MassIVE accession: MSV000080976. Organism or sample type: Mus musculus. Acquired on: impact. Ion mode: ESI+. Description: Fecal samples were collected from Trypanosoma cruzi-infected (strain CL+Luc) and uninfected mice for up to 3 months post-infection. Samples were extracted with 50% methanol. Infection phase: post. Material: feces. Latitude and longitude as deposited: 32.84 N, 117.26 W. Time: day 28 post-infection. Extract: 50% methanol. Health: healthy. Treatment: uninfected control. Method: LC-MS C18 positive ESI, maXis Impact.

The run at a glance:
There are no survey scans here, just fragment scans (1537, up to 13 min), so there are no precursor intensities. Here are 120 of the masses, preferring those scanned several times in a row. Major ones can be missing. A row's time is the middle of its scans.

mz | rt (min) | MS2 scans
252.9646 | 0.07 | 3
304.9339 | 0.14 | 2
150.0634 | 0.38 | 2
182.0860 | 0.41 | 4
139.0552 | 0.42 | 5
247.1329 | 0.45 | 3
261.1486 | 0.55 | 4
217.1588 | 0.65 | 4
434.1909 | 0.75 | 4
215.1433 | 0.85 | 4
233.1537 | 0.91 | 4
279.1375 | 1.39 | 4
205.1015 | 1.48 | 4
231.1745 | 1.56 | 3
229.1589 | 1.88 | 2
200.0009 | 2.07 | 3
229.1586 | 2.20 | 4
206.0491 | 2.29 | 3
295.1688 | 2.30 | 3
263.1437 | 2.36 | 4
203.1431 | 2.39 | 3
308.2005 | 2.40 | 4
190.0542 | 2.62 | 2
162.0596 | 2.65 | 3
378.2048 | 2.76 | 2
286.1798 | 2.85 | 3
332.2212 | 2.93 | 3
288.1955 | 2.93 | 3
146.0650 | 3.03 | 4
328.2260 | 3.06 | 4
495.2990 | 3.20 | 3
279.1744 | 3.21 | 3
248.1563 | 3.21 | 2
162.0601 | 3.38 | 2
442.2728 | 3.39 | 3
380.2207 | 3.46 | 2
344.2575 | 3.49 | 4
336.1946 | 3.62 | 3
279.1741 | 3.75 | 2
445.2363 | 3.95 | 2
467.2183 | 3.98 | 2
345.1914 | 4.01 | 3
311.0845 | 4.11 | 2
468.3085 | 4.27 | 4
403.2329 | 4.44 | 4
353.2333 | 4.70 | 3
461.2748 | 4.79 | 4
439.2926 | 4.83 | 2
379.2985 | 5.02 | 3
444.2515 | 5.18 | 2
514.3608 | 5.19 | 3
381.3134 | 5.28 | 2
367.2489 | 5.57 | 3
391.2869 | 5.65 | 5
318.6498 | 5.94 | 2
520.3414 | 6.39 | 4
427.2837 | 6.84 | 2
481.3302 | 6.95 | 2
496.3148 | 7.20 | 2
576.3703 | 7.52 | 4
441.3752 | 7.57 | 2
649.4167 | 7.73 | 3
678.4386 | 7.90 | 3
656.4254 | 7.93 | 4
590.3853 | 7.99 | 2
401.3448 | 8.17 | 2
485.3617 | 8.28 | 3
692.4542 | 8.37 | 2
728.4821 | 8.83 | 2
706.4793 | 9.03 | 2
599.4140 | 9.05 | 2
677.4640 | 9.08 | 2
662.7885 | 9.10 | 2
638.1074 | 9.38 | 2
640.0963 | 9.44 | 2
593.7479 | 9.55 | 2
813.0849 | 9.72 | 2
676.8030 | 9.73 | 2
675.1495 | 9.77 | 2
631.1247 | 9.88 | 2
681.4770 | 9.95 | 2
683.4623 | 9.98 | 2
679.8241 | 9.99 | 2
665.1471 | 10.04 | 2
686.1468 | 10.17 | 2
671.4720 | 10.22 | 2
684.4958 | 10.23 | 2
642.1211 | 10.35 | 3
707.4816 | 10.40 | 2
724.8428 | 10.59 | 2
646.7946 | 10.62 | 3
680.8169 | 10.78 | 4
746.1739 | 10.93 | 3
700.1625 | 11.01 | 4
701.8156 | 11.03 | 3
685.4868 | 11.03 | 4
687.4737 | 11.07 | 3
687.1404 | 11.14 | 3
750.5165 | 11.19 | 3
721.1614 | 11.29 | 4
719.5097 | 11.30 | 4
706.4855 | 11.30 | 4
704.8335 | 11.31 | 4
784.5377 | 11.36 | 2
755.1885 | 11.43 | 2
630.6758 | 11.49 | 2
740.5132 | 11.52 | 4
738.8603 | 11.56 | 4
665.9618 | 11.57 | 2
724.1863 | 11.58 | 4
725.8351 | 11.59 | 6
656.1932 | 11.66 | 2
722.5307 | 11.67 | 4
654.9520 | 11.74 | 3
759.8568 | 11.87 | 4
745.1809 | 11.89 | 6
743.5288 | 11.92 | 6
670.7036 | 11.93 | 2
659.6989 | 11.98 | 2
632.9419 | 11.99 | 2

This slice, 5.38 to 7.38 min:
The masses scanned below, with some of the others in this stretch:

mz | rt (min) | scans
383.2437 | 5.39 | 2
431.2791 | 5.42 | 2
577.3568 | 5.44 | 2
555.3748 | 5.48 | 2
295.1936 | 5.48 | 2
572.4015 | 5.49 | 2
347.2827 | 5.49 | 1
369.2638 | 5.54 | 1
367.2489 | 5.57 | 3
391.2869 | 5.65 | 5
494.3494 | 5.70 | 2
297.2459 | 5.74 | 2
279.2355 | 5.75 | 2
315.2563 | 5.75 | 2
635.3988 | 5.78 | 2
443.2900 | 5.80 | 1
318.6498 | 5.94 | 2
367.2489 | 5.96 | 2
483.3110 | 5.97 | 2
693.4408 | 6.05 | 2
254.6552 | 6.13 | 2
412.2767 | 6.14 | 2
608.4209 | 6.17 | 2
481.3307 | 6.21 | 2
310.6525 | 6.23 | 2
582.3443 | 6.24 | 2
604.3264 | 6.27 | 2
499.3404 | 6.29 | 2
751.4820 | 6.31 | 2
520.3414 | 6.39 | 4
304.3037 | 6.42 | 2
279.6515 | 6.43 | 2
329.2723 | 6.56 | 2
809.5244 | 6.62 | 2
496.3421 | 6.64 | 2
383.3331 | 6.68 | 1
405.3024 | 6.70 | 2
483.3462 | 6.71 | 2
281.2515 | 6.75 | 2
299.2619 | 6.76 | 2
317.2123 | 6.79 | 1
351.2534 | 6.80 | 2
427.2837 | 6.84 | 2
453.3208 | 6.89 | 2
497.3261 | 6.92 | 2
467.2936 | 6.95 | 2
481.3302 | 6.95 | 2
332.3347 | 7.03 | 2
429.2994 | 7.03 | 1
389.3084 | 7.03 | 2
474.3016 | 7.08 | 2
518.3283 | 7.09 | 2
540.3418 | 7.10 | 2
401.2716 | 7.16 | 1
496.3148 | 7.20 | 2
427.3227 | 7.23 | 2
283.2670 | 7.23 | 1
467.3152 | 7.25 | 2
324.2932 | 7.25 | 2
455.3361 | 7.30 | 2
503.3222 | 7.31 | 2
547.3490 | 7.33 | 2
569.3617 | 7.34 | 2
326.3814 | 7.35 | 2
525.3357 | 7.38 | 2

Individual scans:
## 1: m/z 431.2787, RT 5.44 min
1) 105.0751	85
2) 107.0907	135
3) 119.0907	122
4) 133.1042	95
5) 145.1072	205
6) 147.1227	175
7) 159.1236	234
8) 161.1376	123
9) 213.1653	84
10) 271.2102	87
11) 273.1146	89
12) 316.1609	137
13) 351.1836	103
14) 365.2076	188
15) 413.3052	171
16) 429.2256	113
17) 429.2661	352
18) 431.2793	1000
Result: Ion formula C24H40NaO5+; adduct and structure open. This scan alone may not settle the call. Some main peaks are unassigned, so the spectrum may be mixed.

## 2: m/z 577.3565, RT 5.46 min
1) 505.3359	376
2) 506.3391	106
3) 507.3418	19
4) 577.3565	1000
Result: C27H54NaO11+; most likely C27H54O11 as [M+Na]+. No structure assigned. Confidence 0.81. Class: Organooxygen compounds. Another ion of the same compound would help confirm this.

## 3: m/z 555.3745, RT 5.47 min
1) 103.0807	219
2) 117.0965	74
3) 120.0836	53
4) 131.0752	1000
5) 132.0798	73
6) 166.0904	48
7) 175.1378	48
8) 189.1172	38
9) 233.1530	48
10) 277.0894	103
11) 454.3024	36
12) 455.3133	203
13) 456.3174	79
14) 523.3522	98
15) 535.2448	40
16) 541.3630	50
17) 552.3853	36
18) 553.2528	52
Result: Elutes with scan 2, and together they fit one molecule, C27H54O11, as [M+Na]+ there and [M+H]+ here. That would make the ion C27H55O11+.

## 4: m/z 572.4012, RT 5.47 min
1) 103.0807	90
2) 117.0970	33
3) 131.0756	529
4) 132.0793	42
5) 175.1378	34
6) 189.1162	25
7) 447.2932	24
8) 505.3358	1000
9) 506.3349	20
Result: Appears at about the same time as scan 2, and the two masses fit one molecule, C27H54O11, as [M+Na]+ there and [M+NH4]+ here. The ion is then C27H58NO11+.
Candidates for C27H54O11 [M+NH4]+, with the chance of each:
CC(O)COC(C)COC(C)COC(C)COC(C)COC(C)COC(C)COC(C)COC(C)C(=O)O (in silico), p=0.17
CC(O)COC(C)COC(C)COC(C)C(=O)OC(C)COC(C)COC(C)COC(C)COC(C)CO, p=0.05
CC(O)COC(C)COC(C)COC(C)COC(C)COC(C)COC(C)COC(C)COCCC(=O)O, p=0.03
not listed, p=0.75
Assigned peaks:
505.3358 = C26H49O9+

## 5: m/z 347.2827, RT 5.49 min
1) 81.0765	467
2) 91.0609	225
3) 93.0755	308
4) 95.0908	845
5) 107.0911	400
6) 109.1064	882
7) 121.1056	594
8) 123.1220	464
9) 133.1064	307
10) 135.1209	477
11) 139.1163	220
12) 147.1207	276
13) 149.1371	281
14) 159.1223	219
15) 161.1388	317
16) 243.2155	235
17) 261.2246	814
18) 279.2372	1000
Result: Ion formula C19H39O5+; adduct and structure open. This scan alone may not settle the call. Some main peaks are unassigned, so the spectrum may be mixed.

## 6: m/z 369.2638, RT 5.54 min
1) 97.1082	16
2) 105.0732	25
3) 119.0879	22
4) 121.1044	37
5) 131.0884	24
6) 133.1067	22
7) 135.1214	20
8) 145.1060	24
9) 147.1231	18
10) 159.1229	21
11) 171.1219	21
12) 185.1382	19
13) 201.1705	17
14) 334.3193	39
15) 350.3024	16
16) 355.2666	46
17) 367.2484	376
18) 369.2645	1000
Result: Best ion formula, uncertain: C21H37O5+. Another ion of the same compound would help confirm this.

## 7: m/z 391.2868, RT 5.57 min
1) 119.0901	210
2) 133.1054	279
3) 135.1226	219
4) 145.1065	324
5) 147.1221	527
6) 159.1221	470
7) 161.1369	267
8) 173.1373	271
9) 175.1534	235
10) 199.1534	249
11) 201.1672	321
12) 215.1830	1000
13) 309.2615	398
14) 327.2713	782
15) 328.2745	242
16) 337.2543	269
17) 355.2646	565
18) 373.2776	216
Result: Ion formula C24H39O4+; adduct and structure open. This scan alone may not settle the call. Some main peaks are unassigned, so the spectrum may be mixed.

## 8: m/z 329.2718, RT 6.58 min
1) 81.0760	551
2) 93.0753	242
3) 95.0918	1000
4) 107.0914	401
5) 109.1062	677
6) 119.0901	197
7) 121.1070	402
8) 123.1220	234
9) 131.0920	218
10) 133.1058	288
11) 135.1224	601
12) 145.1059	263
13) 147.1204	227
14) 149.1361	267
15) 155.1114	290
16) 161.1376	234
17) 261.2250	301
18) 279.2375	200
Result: Ion formula C19H37O4+; adduct and structure open. Some main peaks are unassigned, so the spectrum may be mixed.

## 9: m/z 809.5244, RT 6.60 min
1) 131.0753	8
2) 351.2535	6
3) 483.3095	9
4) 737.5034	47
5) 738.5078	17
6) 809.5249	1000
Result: Best ion formula, uncertain: C39H78NaO15+. Another ion of the same compound would help confirm this. Confidence 0.73.

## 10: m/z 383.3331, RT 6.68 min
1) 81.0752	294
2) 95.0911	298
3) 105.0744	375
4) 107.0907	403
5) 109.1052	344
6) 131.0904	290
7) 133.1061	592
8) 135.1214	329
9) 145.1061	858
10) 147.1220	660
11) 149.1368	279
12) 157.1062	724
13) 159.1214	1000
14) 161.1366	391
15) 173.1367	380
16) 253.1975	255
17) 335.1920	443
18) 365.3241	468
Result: Ion formula C27H43O+; adduct and structure open. Some main peaks are unassigned, so the spectrum may be mixed.

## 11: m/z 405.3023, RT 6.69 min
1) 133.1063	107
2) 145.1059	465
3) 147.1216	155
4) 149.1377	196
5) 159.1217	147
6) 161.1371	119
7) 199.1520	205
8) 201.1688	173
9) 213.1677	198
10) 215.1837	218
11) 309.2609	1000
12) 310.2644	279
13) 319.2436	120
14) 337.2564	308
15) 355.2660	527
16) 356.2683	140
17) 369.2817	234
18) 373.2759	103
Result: Ion formula C25H41O4+; adduct and structure open. This scan alone may not settle the call.

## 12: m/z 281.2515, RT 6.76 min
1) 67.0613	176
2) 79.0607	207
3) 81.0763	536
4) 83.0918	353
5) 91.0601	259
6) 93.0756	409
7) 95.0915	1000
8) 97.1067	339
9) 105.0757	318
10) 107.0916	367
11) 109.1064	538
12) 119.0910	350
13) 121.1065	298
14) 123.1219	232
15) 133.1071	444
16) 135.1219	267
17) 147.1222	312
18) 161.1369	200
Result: Ion formula C18H33O2+; adduct and structure open. Some main peaks are unassigned, so the spectrum may be mixed.

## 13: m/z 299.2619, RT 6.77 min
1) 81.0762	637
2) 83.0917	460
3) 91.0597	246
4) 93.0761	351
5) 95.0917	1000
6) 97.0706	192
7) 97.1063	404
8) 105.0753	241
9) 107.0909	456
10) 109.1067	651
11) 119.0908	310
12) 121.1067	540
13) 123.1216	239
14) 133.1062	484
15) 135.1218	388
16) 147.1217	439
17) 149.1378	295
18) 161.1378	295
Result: Ion formula C18H35O3+; adduct and structure open. Another ion of the same compound would help confirm this. Some main peaks are unassigned, so the spectrum may be mixed.

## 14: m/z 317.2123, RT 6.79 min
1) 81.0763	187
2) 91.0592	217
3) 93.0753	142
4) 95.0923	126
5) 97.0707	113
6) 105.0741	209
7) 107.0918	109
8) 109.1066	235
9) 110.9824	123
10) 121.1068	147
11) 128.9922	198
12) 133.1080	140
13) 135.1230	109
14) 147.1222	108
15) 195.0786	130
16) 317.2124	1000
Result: Ion formula C20H29O3+; adduct and structure open. This scan alone may not settle the call. Some main peaks are unassigned, so the spectrum may be mixed.

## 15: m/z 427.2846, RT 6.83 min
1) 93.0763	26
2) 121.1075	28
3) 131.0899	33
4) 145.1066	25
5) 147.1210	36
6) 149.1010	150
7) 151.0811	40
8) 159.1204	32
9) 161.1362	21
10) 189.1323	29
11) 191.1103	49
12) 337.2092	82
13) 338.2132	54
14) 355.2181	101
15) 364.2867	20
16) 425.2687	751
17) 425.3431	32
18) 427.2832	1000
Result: Ion formula C25H40NaO4+; adduct and structure open. Another ion of the same compound would help confirm this.

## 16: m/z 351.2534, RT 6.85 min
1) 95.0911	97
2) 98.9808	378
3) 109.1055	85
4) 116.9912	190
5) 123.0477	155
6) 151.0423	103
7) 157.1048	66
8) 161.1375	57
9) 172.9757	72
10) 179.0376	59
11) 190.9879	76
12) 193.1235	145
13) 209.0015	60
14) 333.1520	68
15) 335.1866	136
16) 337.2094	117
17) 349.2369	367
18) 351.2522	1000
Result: Best ion formula, uncertain: C19H36NaO4+.

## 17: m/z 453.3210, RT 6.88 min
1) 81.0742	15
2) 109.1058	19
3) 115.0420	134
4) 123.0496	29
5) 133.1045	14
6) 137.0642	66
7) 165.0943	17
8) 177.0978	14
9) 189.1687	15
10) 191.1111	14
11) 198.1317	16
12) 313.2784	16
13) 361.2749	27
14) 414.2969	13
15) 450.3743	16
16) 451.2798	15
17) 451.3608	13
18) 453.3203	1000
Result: Ion formula C24H46NaO6+; adduct and structure open. This scan alone may not settle the call.

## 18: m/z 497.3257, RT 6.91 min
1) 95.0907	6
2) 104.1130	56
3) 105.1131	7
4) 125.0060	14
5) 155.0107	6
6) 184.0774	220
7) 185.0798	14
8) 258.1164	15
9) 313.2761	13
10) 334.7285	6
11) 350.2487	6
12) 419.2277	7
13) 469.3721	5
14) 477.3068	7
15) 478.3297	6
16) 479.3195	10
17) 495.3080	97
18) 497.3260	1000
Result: Best ion formula, uncertain: C29H46NaO5+. This scan alone may not settle the call.

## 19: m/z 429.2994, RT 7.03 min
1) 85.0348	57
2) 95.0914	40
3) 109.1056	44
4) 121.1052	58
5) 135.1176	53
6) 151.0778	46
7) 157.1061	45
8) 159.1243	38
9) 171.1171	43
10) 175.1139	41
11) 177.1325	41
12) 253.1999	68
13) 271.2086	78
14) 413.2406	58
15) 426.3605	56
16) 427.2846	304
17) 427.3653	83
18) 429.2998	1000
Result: Best ion formula, uncertain: C25H42NaO4+.

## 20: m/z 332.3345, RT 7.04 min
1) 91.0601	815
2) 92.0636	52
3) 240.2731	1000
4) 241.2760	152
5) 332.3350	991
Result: Ion formula C23H42N+; adduct and structure open. This scan alone may not settle the call. Some main peaks are unassigned, so the spectrum may be mixed.

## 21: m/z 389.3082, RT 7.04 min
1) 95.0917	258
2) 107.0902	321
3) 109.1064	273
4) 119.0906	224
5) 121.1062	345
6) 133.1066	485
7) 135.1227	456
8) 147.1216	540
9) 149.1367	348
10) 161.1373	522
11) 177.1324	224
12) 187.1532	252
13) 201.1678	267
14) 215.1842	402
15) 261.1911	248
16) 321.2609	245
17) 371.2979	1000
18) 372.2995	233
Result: Ion formula C25H41O3+; adduct and structure open. Some main peaks are unassigned, so the spectrum may be mixed.

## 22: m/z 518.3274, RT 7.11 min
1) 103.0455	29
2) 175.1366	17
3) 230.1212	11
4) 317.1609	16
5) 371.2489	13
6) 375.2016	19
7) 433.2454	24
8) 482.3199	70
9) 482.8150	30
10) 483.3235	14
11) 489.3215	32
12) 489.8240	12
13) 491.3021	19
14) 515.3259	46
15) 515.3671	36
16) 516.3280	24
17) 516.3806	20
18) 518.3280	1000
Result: Best ion formula, uncertain: C26H49NO7P+. This scan alone may not settle the call.

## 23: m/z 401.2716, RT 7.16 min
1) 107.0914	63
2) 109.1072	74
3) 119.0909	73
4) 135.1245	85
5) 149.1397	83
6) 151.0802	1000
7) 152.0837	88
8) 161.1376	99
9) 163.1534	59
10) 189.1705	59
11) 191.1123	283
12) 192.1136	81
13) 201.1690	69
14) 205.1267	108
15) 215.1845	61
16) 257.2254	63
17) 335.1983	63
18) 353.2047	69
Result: Best ion formula, uncertain: C25H37O4+. Some main peaks are unassigned, so the spectrum may be mixed.

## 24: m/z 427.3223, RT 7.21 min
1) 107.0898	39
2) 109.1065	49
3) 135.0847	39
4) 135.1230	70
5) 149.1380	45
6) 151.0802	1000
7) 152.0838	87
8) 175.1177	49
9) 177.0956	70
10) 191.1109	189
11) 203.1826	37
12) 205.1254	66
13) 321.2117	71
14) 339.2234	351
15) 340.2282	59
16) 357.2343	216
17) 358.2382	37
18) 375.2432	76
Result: C28H43O3+; most likely C28H42O3 as [M+H]+. No structure assigned. Some main peaks are unassigned, so the spectrum may be mixed.

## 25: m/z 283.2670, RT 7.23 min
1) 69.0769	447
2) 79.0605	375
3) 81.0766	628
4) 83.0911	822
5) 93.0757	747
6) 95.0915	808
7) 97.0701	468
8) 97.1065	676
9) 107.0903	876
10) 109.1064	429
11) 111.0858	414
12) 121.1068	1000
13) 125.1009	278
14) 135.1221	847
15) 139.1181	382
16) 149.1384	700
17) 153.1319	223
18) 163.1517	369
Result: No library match. No confident formula.

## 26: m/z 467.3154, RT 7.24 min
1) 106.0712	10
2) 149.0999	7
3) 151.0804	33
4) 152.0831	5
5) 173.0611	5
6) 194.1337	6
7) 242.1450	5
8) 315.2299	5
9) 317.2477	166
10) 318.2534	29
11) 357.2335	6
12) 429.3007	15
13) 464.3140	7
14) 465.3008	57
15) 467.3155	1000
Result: Best ion formula, uncertain: C28H44NaO4+. This scan alone may not settle the call. Confidence 0.79.

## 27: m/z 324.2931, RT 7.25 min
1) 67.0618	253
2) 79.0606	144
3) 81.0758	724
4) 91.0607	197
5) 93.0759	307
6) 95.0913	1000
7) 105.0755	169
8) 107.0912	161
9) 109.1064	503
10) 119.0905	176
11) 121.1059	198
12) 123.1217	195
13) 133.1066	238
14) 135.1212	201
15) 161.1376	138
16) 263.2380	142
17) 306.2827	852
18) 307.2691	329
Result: Best ion formula, uncertain: C20H38NO2+. This scan alone may not settle the call. Some main peaks are unassigned, so the spectrum may be mixed.

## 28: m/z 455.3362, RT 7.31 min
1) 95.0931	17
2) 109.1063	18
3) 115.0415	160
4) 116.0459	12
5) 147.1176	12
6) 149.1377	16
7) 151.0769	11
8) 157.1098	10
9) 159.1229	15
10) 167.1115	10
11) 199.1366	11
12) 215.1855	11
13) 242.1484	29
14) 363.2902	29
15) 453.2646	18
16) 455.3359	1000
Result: Best ion formula, uncertain: C24H48NaO6+. This scan alone may not settle the call.

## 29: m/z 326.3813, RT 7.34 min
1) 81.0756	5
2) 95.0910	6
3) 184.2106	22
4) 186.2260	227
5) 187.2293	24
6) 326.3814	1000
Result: Ion formula C22H48N+; adduct and structure open. This scan alone may not settle the call.

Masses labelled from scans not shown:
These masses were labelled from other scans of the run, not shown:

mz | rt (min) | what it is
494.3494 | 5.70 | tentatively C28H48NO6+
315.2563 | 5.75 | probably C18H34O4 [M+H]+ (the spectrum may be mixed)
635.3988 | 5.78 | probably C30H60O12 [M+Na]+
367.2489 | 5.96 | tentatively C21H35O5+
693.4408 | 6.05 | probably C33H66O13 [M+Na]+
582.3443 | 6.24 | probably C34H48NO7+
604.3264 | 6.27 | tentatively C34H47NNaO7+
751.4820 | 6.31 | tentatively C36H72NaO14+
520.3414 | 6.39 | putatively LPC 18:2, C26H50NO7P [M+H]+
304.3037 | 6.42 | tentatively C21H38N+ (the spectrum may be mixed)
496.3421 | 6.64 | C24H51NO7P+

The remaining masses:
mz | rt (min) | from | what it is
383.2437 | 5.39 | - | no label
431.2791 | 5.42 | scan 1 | probably C24H40NaO5+ (the spectrum may be mixed)
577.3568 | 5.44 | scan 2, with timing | probably [M+Na]+ of the molecule that gives 572.4015 (C27H54O11)
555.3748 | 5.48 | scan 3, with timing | probably [M+H]+ of the molecule that gives 572.4015 (C27H54O11)
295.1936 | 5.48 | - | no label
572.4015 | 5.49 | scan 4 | probably C27H54O11 [M+NH4]+
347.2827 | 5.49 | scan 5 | probably C19H39O5+ (the spectrum may be mixed)
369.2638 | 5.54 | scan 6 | tentatively C21H37O5+
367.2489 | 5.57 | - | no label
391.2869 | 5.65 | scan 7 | probably C24H39O4+ (the spectrum may be mixed)
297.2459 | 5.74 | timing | probably [M+H-H2O]+ of the molecule that gives 315.2563 (C18H34O4)
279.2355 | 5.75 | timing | probably [M+H-2H2O]+ of the molecule that gives 315.2563 (C18H34O4)
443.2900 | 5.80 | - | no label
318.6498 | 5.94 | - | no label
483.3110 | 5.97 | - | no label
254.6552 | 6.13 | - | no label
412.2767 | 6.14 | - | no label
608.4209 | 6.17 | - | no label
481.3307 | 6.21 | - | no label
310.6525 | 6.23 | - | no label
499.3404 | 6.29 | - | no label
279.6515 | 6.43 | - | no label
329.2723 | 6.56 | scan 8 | probably C19H37O4+ (the spectrum may be mixed)
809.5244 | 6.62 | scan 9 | tentatively C39H78NaO15+
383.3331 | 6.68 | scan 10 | probably C27H43O+ (the spectrum may be mixed)
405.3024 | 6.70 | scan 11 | probably C25H41O4+
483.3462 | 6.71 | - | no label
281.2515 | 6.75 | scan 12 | probably C18H33O2+ (the spectrum may be mixed)
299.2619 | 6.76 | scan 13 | probably C18H35O3+ (the spectrum may be mixed)
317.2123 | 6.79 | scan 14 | probably C20H29O3+ (the spectrum may be mixed)
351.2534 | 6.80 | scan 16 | tentatively C19H36NaO4+
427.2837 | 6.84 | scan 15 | probably C25H40NaO4+
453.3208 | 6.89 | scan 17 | probably C24H46NaO6+
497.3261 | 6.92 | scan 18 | tentatively C29H46NaO5+
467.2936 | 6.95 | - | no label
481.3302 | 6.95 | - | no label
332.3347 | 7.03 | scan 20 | probably C23H42N+ (the spectrum may be mixed)
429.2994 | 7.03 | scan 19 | tentatively C25H42NaO4+
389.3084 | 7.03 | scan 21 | probably C25H41O3+ (the spectrum may be mixed)
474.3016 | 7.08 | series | likely a PEG-type polymer or detergent, one of a series 44.026 Da apart in neutral mass
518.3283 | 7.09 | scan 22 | tentatively C26H49NO7P+, in a PEG-type series, so probably a contaminant
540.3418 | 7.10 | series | likely a PEG-type polymer or detergent, one of a series 44.026 Da apart in neutral mass
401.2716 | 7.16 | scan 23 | tentatively C25H37O4+ (the spectrum may be mixed)
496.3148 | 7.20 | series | likely a PEG-type polymer or detergent, one of a series 44.026 Da apart in neutral mass
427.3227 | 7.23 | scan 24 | probably C28H42O3 [M+H]+ (the spectrum may be mixed)
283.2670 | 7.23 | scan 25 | no label
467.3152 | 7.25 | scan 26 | tentatively C28H44NaO4+
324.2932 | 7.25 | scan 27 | tentatively C20H38NO2+ (the spectrum may be mixed)
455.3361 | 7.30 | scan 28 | tentatively C24H48NaO6+
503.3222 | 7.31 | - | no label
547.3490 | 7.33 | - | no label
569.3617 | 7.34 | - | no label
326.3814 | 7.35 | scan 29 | probably C22H48N+
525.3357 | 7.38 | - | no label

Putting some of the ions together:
- At 5.49 min, 3 masses probably come from one molecule, C27H54O11: 572.4015 [M+NH4]+, 555.3748 [M+H]+ and 577.3568 [M+Na]+.
- At 5.75 min, 3 masses probably come from one molecule, C18H34O4: 315.2563 [M+H]+, 297.2459 [M+H-H2O]+ and 279.2355 [M+H-2H2O]+.